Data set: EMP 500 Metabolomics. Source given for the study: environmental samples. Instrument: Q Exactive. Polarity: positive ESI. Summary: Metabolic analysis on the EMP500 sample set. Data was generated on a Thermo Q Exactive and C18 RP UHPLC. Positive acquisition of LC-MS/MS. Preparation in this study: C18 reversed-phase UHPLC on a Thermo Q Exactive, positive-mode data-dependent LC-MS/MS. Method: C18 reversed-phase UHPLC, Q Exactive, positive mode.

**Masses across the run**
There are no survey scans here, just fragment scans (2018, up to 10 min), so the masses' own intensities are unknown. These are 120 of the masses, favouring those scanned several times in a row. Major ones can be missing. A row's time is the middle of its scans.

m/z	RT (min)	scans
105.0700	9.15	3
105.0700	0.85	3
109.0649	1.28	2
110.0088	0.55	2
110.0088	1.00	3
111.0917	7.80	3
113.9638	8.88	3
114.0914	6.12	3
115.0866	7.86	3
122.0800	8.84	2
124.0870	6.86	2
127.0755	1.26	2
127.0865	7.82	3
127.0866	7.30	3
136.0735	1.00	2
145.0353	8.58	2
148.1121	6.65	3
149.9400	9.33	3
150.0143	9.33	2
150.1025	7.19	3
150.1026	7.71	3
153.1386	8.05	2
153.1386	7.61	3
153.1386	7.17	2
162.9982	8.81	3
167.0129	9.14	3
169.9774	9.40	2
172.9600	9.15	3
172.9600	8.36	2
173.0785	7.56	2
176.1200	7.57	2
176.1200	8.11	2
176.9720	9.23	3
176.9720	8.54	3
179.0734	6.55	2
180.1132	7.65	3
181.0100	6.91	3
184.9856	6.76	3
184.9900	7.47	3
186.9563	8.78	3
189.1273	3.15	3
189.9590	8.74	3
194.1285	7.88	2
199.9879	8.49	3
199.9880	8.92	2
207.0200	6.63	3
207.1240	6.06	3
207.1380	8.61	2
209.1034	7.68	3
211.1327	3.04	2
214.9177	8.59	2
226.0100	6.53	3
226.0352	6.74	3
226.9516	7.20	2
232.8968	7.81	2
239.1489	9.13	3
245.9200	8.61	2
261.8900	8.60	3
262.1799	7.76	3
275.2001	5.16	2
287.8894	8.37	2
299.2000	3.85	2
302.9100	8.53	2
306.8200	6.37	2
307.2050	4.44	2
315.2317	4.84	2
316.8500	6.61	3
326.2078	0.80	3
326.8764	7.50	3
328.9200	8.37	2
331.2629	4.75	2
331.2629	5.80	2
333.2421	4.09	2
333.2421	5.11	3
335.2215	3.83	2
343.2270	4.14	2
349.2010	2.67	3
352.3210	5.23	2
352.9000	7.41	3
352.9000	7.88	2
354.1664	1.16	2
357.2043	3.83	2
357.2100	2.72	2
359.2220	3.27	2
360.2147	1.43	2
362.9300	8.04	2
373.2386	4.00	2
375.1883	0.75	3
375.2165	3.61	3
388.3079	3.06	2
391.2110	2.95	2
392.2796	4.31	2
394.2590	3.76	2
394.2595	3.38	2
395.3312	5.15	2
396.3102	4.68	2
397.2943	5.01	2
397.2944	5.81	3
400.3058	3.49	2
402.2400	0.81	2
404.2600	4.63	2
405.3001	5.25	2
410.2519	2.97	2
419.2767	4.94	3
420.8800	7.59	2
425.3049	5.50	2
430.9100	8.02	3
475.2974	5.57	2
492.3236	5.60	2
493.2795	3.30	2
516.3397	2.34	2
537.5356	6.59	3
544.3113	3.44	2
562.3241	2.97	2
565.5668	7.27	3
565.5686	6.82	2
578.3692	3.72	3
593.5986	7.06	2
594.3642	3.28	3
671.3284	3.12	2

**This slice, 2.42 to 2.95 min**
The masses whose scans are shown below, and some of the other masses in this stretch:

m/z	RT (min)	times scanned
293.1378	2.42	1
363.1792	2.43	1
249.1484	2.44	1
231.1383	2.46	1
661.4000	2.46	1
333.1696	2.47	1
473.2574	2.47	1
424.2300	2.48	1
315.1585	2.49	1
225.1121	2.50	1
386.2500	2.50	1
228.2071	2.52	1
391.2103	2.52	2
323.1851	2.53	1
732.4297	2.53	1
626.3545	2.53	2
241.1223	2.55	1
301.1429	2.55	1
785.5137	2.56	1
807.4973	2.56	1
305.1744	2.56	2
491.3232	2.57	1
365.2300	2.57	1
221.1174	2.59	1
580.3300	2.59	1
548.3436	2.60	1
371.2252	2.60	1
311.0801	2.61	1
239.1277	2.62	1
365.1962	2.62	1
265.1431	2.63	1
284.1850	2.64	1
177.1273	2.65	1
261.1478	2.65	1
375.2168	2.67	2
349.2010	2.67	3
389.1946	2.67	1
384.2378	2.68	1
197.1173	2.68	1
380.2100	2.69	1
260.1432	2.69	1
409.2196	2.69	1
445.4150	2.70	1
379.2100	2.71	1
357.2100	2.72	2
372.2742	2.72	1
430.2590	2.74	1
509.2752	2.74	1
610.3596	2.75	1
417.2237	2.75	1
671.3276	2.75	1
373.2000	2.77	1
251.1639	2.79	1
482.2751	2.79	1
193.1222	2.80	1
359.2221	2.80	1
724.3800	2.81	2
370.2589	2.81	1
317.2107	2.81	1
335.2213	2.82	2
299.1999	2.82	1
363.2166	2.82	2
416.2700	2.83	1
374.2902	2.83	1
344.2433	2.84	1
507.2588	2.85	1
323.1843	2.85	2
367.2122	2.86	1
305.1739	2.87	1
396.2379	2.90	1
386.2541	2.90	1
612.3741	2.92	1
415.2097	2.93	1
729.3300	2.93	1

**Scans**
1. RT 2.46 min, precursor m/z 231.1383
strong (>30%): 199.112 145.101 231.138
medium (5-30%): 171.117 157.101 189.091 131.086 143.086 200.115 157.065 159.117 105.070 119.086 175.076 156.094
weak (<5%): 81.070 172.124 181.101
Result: Composition C15H19O2+; not identified further. Estimated probability 1.00.
Peaks:
- 81.070 C6H9+
- 105.070 C8H9+
- 119.086 C9H11+
- 143.086 C11H11+ (loss of C4H8O2)
- 157.065 C11H9O+ (loss of C4H10O)
- 157.101 C12H13+ (loss of C3H6O2)
- 159.117 C12H15+ (loss of C3H4O2)
- 171.117 C13H15+ (loss of C2H4O2)
- 175.076 C11H11O2+ (loss of C4H8)
- 181.101 C14H13+
- 189.091 C12H13O2+ (loss of C3H6)
- 199.112 C14H15O+ (loss of CH4O)
- 231.138 C15H19O2+ (precursor)

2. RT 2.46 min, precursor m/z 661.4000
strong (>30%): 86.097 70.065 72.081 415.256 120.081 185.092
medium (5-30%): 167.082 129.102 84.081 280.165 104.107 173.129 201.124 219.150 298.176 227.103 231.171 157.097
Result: Fragments with one fitting formula: 120.081 C8H10N+, 104.107 C5H14NO+, 86.097 C5H12N+, 84.081 C5H10N+, 72.081 C4H10N+, 70.065 C4H8N+.

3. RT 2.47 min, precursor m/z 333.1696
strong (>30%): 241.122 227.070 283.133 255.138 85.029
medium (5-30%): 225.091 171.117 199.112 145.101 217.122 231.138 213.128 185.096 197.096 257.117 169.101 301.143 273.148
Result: Mass differences fit CH4O to 301.143, C2H4O2 to 273.148, C6H10O5 to 171.117. Fragments with one fitting formula: 171.117 C13H15+, 169.101 C13H13+, 85.029 C4H5O2+.

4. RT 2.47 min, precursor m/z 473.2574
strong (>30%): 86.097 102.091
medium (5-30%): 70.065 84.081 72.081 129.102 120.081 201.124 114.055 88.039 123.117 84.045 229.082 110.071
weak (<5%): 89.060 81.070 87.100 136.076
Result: Best ion formula, uncertain: C21H37N4O8+. Estimated probability 0.69.
Peaks:
- 70.065 C4H8N+
- 72.081 C4H10N+
- 81.070 C6H9+
- 84.045 C4H6NO+
- 84.081 C5H10N+
- 86.097 C5H12N+
- 88.039 C3H6NO2+
- 89.060 C4H9O2+
- 102.091 C5H12NO+
- 110.071 C5H8N3+
- 114.055 C5H8NO2+
- 120.081 C8H10N+
- 123.117 C9H15+
- 129.102 C6H13N2O+
- 201.124 C9H17N2O3+
- 229.082 C9H13N2O5+

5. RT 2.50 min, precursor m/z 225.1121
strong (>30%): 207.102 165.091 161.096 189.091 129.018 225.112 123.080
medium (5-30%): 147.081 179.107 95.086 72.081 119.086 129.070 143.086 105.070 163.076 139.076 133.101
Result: Composition C12H17O4+; not identified further. Estimated probability 1.00.
Peaks:
- 95.086 C7H11+
- 105.070 C8H9+
- 119.086 C9H11+
- 123.080 C8H11O+
- 129.018 C5H5O4+ (loss of C7H12)
- 129.070 C10H9+
- 139.076 C8H11O2+ (loss of C4H6O2)
- 143.086 C11H11+
- 147.081 C10H11O+ (loss of C2H6O3)
- 161.096 C11H13O+ (loss of CH2O2 + H2O)
- 163.076 C10H11O2+ (loss of C2H6O2)
- 165.091 C10H13O2+ (loss of C2H4O2)
- 179.107 C11H15O2+ (loss of CH2O2)
- 189.091 C12H13O2+ (loss of 2 H2O)
- 207.102 C12H15O3+ (loss of H2O)
- 225.112 C12H17O4+ (precursor)

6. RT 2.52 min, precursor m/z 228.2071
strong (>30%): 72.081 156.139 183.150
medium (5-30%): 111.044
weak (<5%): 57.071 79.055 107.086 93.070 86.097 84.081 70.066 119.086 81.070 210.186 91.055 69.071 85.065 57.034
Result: Composition C12H26N3O+; not identified further. Estimated probability 0.96.
Peaks:
- 72.081 C4H10N+
- 156.139 C9H18NO+ (loss of C3H8N2)
- 183.150 C10H19N2O+ (loss of C2H7N)

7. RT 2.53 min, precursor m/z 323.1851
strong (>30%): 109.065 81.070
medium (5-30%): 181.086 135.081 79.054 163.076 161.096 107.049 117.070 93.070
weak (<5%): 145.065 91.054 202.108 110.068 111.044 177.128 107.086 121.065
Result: C18H27O5+; most likely C18H26O5 as [M+H]+. No structure assigned. Estimated probability 0.75.
Peaks:
- 79.054 C6H7+
- 81.070 C6H9+
- 91.054 C7H7+
- 93.070 C7H9+
- 107.049 C7H7O+
- 109.065 C7H9O+
- 117.070 C9H9+
- 135.081 C9H11O+
- 145.065 C10H9O+
- 161.096 C11H13O+
- 163.076 C10H11O2+
- 181.086 C10H13O3+

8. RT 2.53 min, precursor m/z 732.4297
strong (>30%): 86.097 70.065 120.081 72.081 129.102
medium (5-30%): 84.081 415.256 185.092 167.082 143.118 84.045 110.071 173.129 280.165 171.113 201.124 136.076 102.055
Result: Fragments with one fitting formula: 120.081 C8H10N+, 102.055 C4H8NO2+, 86.097 C5H12N+, 84.081 C5H10N+, 84.045 C4H6NO+, 72.081 C4H10N+, 70.065 C4H8N+.

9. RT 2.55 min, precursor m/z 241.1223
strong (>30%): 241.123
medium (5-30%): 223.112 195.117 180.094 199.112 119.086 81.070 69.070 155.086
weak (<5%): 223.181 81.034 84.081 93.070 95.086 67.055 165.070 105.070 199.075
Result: The ion is best explained as C16H17O2+.
Peaks:
- 67.055 C5H7+
- 69.070 C5H9+
- 81.034 C5H5O+
- 81.070 C6H9+
- 93.070 C7H9+
- 95.086 C7H11+
- 105.070 C8H9+
- 119.086 C9H11+
- 155.086 C12H11+ (loss of C4H6O2)
- 165.070 C13H9+ (loss of C3H8O2)
- 180.094 C14H12+•
- 195.117 C15H15+ (loss of CH2O2)
- 199.075 C13H11O2+ (loss of C3H6)
- 199.112 C14H15O+ (loss of C2H2O)
- 223.112 C16H15O+ (loss of H2O)
- 241.123 C16H17O2+ (precursor)

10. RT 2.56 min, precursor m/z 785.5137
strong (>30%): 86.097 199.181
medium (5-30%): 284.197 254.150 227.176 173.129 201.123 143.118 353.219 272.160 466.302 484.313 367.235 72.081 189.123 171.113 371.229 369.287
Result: Tentatively CCC(C)C(N)C(=O)NC(CC(C)C)C(=O)NCC(=O)NC(CO)C(=O)NC(C(=O)NC(C(=O)NC(CC(C)C)C(=O)NCC(=O)O)C(C)CC)C(C)CC or a related isomer (C37H68N8O10, [M+H]+). Estimated probability 0.50.
Peaks:
- 72.081 C4H10N+
- 86.097 C5H12N+
- 143.118 C7H15N2O+
- 171.113 C8H15N2O2+
- 173.129 C8H17N2O2+
- 189.123 C8H17N2O3+
- 199.181 C11H23N2O+
- 201.123 C9H17N2O3+
- 227.176 C12H23N2O2+
- 254.150 C12H20N3O3+
- 272.160 C12H22N3O4+
- 284.197 C14H26N3O3+
- 369.287 C19H37N4O3+

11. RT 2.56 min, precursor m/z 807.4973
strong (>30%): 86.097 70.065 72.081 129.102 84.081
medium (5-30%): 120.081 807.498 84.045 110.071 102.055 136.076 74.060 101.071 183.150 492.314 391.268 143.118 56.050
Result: Comes out with scan 10, and together they fit one molecule, C37H68N8O10, as [M+H]+ there and [M+Na]+ here. The ion is then C37H68N8NaO10+.
Peaks:
- 56.050 C3H6N+
- 70.065 C4H8N+
- 72.081 C4H10N+
- 74.060 C3H8NO+
- 84.045 C4H6NO+
- 84.081 C5H10N+
- 86.097 C5H12N+
- 101.071 C4H9N2O+
- 102.055 C4H8NO2+
- 110.071 C5H8N3+
- 120.081 C8H10N+
- 129.102 C6H13N2O+
- 136.076 C8H10NO+
- 143.118 C7H15N2O+
- 183.150 C10H19N2O+
- 807.498 C37H68N8NaO10+ (precursor)

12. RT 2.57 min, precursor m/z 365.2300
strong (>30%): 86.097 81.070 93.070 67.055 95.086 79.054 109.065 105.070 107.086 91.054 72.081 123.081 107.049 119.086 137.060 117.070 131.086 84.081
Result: Ranked ion formulas (unconfirmed): C16H33N2O7+ 0.58. If right, neutral C16H32N2O7, [M+H]+. Under C16H33N2O7+: assigned ions: 137.060 C8H9O2+, 123.081 C8H11O+, 119.086 C9H11+, 117.070 C9H9+, 109.065 C7H9O+, 107.086 C8H11+, 107.049 C7H7O+, 105.070 C8H9+, 95.086 C7H11+, 93.070 C7H9+, 91.054 C7H7+, 86.097 C5H12N+, 84.081 C5H10N+, 81.070 C6H9+, 79.054 C6H7+, 72.081 C4H10N+, 67.055 C5H7+.

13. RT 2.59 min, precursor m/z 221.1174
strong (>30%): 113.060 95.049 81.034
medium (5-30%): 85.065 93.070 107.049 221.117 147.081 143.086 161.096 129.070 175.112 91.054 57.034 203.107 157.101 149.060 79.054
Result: Composition C13H17O3+; not identified further. Estimated probability 1.00.
Peaks:
- 57.034 C3H5O+
- 79.054 C6H7+
- 81.034 C5H5O+
- 85.065 C5H9O+
- 91.054 C7H7+
- 93.070 C7H9+
- 95.049 C6H7O+
- 107.049 C7H7O+
- 113.060 C6H9O2+
- 129.070 C10H9+ (loss of C3H8O3)
- 143.086 C11H11+ (loss of C2H6O3)
- 147.081 C10H11O+ (loss of C3H6O2)
- 149.060 C9H9O2+ (loss of C4H8O)
- 157.101 C12H13+ (loss of CH2O2 + H2O)
- 161.096 C11H13O+ (loss of C2H4O2)
- 175.112 C12H15O+ (loss of CH2O2)
- 203.107 C13H15O2+ (loss of H2O)
- 221.117 C13H17O3+ (precursor)

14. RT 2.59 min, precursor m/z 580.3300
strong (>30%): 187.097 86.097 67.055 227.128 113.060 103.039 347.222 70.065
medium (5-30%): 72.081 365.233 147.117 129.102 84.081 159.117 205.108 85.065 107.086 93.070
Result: Composition C27H50NO12+; not identified further. Estimated probability 0.98.
Peaks:
- 67.055 C5H7+
- 85.065 C5H9O+
- 93.070 C7H9+
- 103.039 C4H7O3+
- 107.086 C8H11+
- 113.060 C6H9O2+
- 147.117 C11H15+
- 159.117 C12H15+
- 187.097 C9H15O4+
- 205.108 C9H17O5+
- 227.128 C12H19O4+

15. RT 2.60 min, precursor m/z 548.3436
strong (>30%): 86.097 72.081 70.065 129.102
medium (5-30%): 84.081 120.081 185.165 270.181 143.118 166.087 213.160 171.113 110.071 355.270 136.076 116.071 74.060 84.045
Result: Fragments with one fitting formula: 120.081 C8H10N+, 116.071 C5H10NO2+, 86.097 C5H12N+, 84.081 C5H10N+, 84.045 C4H6NO+, 74.060 C3H8NO+, 72.081 C4H10N+, 70.065 C4H8N+.

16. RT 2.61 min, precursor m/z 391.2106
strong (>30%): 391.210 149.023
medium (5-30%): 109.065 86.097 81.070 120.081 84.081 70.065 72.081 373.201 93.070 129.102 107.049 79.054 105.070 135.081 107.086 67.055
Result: Mass differences fit H2O to 373.201. Fragments with one fitting formula: 120.081 C8H10N+, 107.086 C8H11+, 105.070 C8H9+, 93.070 C7H9+, 86.097 C5H12N+, 84.081 C5H10N+, 81.070 C6H9+, 79.054 C6H7+, 72.081 C4H10N+, 70.065 C4H8N+, 67.055 C5H7+.

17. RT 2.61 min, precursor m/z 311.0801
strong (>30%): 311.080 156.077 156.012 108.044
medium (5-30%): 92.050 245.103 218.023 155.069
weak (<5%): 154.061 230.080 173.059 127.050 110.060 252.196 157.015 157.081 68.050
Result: Putatively Sulfadimethoxine (C12H14N4O4S, [M+H]+): COc1cc(NS(=O)(=O)c2ccc(N)cc2)nc(OC)n1 The isomer Sulfadoxine (COc1ncnc(NS(=O)(=O)c2ccc(N)cc2)c1OC) fits about as well.
Peaks:
- 92.050 C6H6N+
- 108.044 C6H6NO+
- 110.060 C6H8NO+
- 127.050 C5H7N2O2+
- 154.061 C6H8N3O2+
- 156.012 C6H6NO2S+
- 156.077 C6H10N3O2+
- 218.023 C6H8N3O4S+ (loss of C6H7N)
- 245.103 C12H13N4O2+ (loss of H2O2S)
- 311.080 C12H15N4O4S+ (precursor)

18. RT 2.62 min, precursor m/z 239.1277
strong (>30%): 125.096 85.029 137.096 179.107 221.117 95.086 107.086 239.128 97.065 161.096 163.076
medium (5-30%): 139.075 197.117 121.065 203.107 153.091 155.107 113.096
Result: Composition C13H19O4+; not identified further. Estimated probability 1.00.
Peaks:
- 85.029 C4H5O2+
- 95.086 C7H11+
- 97.065 C6H9O+
- 107.086 C8H11+
- 113.096 C7H13O+
- 121.065 C8H9O+
- 125.096 C8H13O+
- 137.096 C9H13O+
- 139.075 C8H11O2+
- 153.091 C9H13O2+ (loss of C4H6O2)
- 155.107 C9H15O2+ (loss of C4H4O2)
- 161.096 C11H13O+ (loss of C2H6O3)
- 163.076 C10H11O2+ (loss of C3H8O2)
- 179.107 C11H15O2+ (loss of C2H4O2)
- 197.117 C11H17O3+ (loss of C2H2O)
- 203.107 C13H15O2+ (loss of 2 H2O)
- 221.117 C13H17O3+ (loss of H2O)
- 239.128 C13H19O4+ (precursor)

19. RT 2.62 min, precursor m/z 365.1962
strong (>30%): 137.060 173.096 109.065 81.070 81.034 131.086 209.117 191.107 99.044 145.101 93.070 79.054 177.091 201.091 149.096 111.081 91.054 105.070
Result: Ion C20H29O6+; neutral C20H28O6, RDBE 7; structure open.
Peaks:
- 79.054 C6H7+
- 81.034 C5H5O+
- 81.070 C6H9+
- 91.054 C7H7+
- 93.070 C7H9+
- 99.044 C5H7O2+
- 105.070 C8H9+
- 109.065 C7H9O+
- 111.081 C7H11O+
- 137.060 C8H9O2+
- 149.096 C10H13O+
- 173.096 C12H13O+
- 177.091 C11H13O2+
- 191.107 C12H15O2+
- 201.091 C13H13O2+
- 209.117 C12H17O3+

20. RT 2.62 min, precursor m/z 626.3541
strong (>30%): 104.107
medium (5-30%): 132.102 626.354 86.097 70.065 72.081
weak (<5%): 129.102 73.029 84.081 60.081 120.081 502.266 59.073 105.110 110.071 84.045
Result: Ranked ion formulas (unconfirmed): C32H52NO11+ 0.79. Under C32H52NO11+: fragment formulas: 132.102 C6H14NO2+, 104.107 C5H14NO+, 86.097 C5H12N+, 84.081 C5H10N+, 73.029 C3H5O2+, 72.081 C4H10N+, 70.065 C4H8N+, 60.081 C3H10N+.

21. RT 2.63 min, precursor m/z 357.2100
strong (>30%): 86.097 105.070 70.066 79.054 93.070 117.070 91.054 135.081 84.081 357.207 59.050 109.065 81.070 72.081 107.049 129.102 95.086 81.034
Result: Fragments with one fitting formula: 117.070 C9H9+, 105.070 C8H9+, 95.086 C7H11+, 93.070 C7H9+, 91.054 C7H7+, 86.097 C5H12N+, 84.081 C5H10N+, 81.070 C6H9+, 79.054 C6H7+, 72.081 C4H10N+, 70.066 C4H8N+, 59.050 C3H7O+.

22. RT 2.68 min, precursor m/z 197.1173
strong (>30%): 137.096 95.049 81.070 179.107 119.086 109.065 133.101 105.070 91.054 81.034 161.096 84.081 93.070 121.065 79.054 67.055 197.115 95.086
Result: Mass differences fit H2O to 179.107, 2 H2O to 161.096, C2H4O2 to 137.096. Fragments with one fitting formula: 119.086 C9H11+, 105.070 C8H9+, 95.086 C7H11+, 93.070 C7H9+, 91.054 C7H7+, 81.070 C6H9+, 81.034 C5H5O+, 79.054 C6H7+, 67.055 C5H7+.

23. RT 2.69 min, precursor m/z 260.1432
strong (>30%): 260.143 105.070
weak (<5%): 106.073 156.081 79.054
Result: C19H18N+; most likely C19H18N as [M]+. No structure assigned. Estimated probability 0.93.
Ranked candidates for C19H18N [M]+:
- 1-[(2-methylphenyl)methyl]-3-phenylpyridin-1-ium, Cc1ccccc1C[n+]1cccc(-c2ccccc2)c1 (0.20)
- 1-[(2-methylphenyl)methyl]-4-phenylpyridin-1-ium, Cc1ccccc1C[n+]1ccc(-c2ccccc2)cc1 (0.07)
- something else (0.73)
Peaks:
- 105.070 C8H9+
- 260.143 C19H18N+ (precursor)

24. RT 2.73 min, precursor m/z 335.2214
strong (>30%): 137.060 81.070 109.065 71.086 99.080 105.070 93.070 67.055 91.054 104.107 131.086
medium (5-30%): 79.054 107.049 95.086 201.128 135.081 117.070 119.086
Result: Fragments with one fitting formula: 119.086 C9H11+, 117.070 C9H9+, 105.070 C8H9+, 104.107 C5H14NO+, 95.086 C7H11+, 93.070 C7H9+, 91.054 C7H7+, 81.070 C6H9+, 79.054 C6H7+, 71.086 C5H11+, 67.055 C5H7+.

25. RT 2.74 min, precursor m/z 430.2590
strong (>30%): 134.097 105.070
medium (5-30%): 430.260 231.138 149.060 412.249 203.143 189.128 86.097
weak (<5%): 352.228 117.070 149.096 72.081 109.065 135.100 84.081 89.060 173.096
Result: Composition C25H36NO5+; not identified further. Estimated probability 0.99.
Peaks:
- 86.097 C5H12N+
- 105.070 C8H9+
- 117.070 C9H9+
- 134.097 C9H12N+
- 149.060 C9H9O2+
- 189.128 C13H17O+
- 203.143 C14H19O+
- 231.138 C15H19O2+
- 352.228 C23H30NO2+ (loss of C2H6O3)
- 412.249 C25H34NO4+ (loss of H2O)
- 430.260 C25H36NO5+ (precursor)

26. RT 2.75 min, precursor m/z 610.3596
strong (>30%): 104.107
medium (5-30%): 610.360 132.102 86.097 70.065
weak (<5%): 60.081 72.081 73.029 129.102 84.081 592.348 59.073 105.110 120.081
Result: Best ion formula, uncertain: C33H48N5O6+. Another ion of the same compound would help confirm this. Estimated probability 0.74.
Peaks:
- 60.081 C3H10N+
- 70.065 C4H8N+
- 72.081 C4H10N+
- 86.097 C5H12N+
- 104.107 C5H14NO+
- 132.102 C6H14NO2+
- 610.360 C33H48N5O6+ (precursor)

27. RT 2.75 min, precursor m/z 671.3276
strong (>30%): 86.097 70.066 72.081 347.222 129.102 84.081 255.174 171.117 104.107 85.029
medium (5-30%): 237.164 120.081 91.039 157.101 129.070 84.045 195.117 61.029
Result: Mass differences fit C12H20O10 to 347.222. Fragments with one fitting formula: 171.117 C13H15+, 157.101 C12H13+, 129.070 C10H9+, 120.081 C8H10N+, 104.107 C5H14NO+, 91.039 C3H7O3+, 86.097 C5H12N+, 85.029 C4H5O2+, 84.081 C5H10N+, 84.045 C4H6NO+, 72.081 C4H10N+, 70.066 C4H8N+, 61.029 C2H5O2+.

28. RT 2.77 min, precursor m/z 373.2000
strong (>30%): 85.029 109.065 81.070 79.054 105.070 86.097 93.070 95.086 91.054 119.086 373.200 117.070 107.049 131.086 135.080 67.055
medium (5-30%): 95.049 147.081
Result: Fragments with one fitting formula: 119.086 C9H11+, 117.070 C9H9+, 105.070 C8H9+, 95.086 C7H11+, 93.070 C7H9+, 91.054 C7H7+, 86.097 C5H12N+, 85.029 C4H5O2+, 81.070 C6H9+, 79.054 C6H7+, 67.055 C5H7+.

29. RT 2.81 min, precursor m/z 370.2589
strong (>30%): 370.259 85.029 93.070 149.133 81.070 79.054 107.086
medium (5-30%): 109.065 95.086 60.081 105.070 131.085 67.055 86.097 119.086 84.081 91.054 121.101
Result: Level 3: CAR 13:2;O | C20H35NO5 | [M+H]+.
Peaks:
- 60.081 C3H10N+
- 67.055 C5H7+
- 79.054 C6H7+
- 81.070 C6H9+
- 84.081 C5H10N+
- 85.029 C4H5O2+
- 86.097 C5H12N+
- 91.054 C7H7+
- 93.070 C7H9+
- 95.086 C7H11+
- 105.070 C8H9+
- 107.086 C8H11+
- 109.065 C7H9O+
- 119.086 C9H11+
- 149.133 C11H17+
- 370.259 C20H36NO5+ (precursor)

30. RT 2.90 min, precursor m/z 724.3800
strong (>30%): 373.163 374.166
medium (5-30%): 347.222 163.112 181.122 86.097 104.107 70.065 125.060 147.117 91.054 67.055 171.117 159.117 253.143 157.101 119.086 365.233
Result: Fragments with one fitting formula: 171.117 C13H15+, 159.117 C12H15+, 157.101 C12H13+, 147.117 C11H15+, 119.086 C9H11+, 104.107 C5H14NO+, 91.054 C7H7+, 86.097 C5H12N+, 70.065 C4H8N+, 67.055 C5H7+.

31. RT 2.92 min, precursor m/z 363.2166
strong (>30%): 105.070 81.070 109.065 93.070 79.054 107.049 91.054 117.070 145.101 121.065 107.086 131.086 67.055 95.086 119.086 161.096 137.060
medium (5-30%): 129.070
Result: Fragments with one fitting formula: 129.070 C10H9+, 119.086 C9H11+, 117.070 C9H9+, 107.086 C8H11+, 105.070 C8H9+, 95.086 C7H11+, 93.070 C7H9+, 91.054 C7H7+, 81.070 C6H9+, 79.054 C6H7+, 67.055 C5H7+.

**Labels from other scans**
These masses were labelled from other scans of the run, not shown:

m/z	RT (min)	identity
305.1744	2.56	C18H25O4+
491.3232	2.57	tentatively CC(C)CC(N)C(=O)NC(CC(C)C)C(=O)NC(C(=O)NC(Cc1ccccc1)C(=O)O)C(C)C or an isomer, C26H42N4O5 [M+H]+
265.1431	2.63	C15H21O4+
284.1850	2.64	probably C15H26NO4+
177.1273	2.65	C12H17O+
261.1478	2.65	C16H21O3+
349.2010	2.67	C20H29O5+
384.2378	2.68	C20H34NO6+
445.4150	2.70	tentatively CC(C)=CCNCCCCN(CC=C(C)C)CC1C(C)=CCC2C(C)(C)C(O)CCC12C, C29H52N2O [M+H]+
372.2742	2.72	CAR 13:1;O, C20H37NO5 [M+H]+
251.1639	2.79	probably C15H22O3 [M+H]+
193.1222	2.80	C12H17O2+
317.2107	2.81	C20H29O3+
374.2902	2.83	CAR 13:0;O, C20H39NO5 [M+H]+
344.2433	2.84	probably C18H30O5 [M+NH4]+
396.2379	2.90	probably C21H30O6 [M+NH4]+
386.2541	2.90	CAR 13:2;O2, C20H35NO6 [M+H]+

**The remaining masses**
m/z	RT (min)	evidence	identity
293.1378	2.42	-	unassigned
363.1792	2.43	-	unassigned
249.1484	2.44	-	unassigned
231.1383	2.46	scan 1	C15H19O2+
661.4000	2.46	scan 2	unassigned
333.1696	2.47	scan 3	unassigned
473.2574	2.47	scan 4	tentatively C21H37N4O8+
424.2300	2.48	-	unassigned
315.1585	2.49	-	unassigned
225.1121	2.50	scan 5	C12H17O4+
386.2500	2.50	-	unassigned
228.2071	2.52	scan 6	C12H26N3O+
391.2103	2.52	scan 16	unassigned
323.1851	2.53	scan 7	probably C18H26O5 [M+H]+
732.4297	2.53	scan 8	unassigned
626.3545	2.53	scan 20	unassigned
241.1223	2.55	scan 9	C16H17O2+
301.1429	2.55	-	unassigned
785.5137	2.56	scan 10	tentatively CCC(C)C(N)C(=O)NC(CC(C)C)C(=O)NCC(=O)NC(CO)C(=O)NC(C(=O)NC(C(=O)NC(CC(C)C)C(=O)NCC(=O)O)C(C)CC)C(C)CC or an isomer, C37H68N8O10 [M+H]+
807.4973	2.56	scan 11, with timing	probably [M+Na]+ of the molecule that gives 785.5137 (C37H68N8O10)
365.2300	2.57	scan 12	unassigned
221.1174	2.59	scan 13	C13H17O3+
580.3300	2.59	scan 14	C27H50NO12+
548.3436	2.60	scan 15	unassigned
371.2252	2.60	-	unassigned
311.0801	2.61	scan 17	putatively Sulfadimethoxine or an isomer, C12H14N4O4S [M+H]+, often an added standard
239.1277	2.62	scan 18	C13H19O4+
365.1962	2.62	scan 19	C20H29O6+
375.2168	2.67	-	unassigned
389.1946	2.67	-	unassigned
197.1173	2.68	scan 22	unassigned
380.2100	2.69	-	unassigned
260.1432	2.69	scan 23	probably C19H18N [M]+
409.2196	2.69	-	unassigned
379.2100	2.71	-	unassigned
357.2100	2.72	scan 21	unassigned
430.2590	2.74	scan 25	C25H36NO5+
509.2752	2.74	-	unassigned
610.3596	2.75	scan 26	tentatively C33H48N5O6+
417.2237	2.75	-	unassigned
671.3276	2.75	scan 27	unassigned
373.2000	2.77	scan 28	unassigned
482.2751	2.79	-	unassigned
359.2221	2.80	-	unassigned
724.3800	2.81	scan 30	unassigned
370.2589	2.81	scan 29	CAR 13:2;O, C20H35NO5 [M+H]+
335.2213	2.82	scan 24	unassigned
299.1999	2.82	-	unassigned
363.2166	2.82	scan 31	unassigned
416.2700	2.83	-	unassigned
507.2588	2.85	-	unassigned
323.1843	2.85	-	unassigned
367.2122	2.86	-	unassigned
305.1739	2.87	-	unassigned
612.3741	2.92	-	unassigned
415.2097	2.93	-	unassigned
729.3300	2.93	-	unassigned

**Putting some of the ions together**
- At 2.56 min, 2 masses probably come from one molecule, tentatively CCC(C)C(N)C(=O)NC(CC(C)C)C(=O)NCC(=O)NC(CO)C(=O)NC(C(=O)NC(C(=O)NC(CC(C)C)C(=O)NCC(=O)O)C(C)CC)C(C)CC or an isomer (C37H68N8O10): 785.5137 [M+H]+ and 807.4973 [M+Na]+.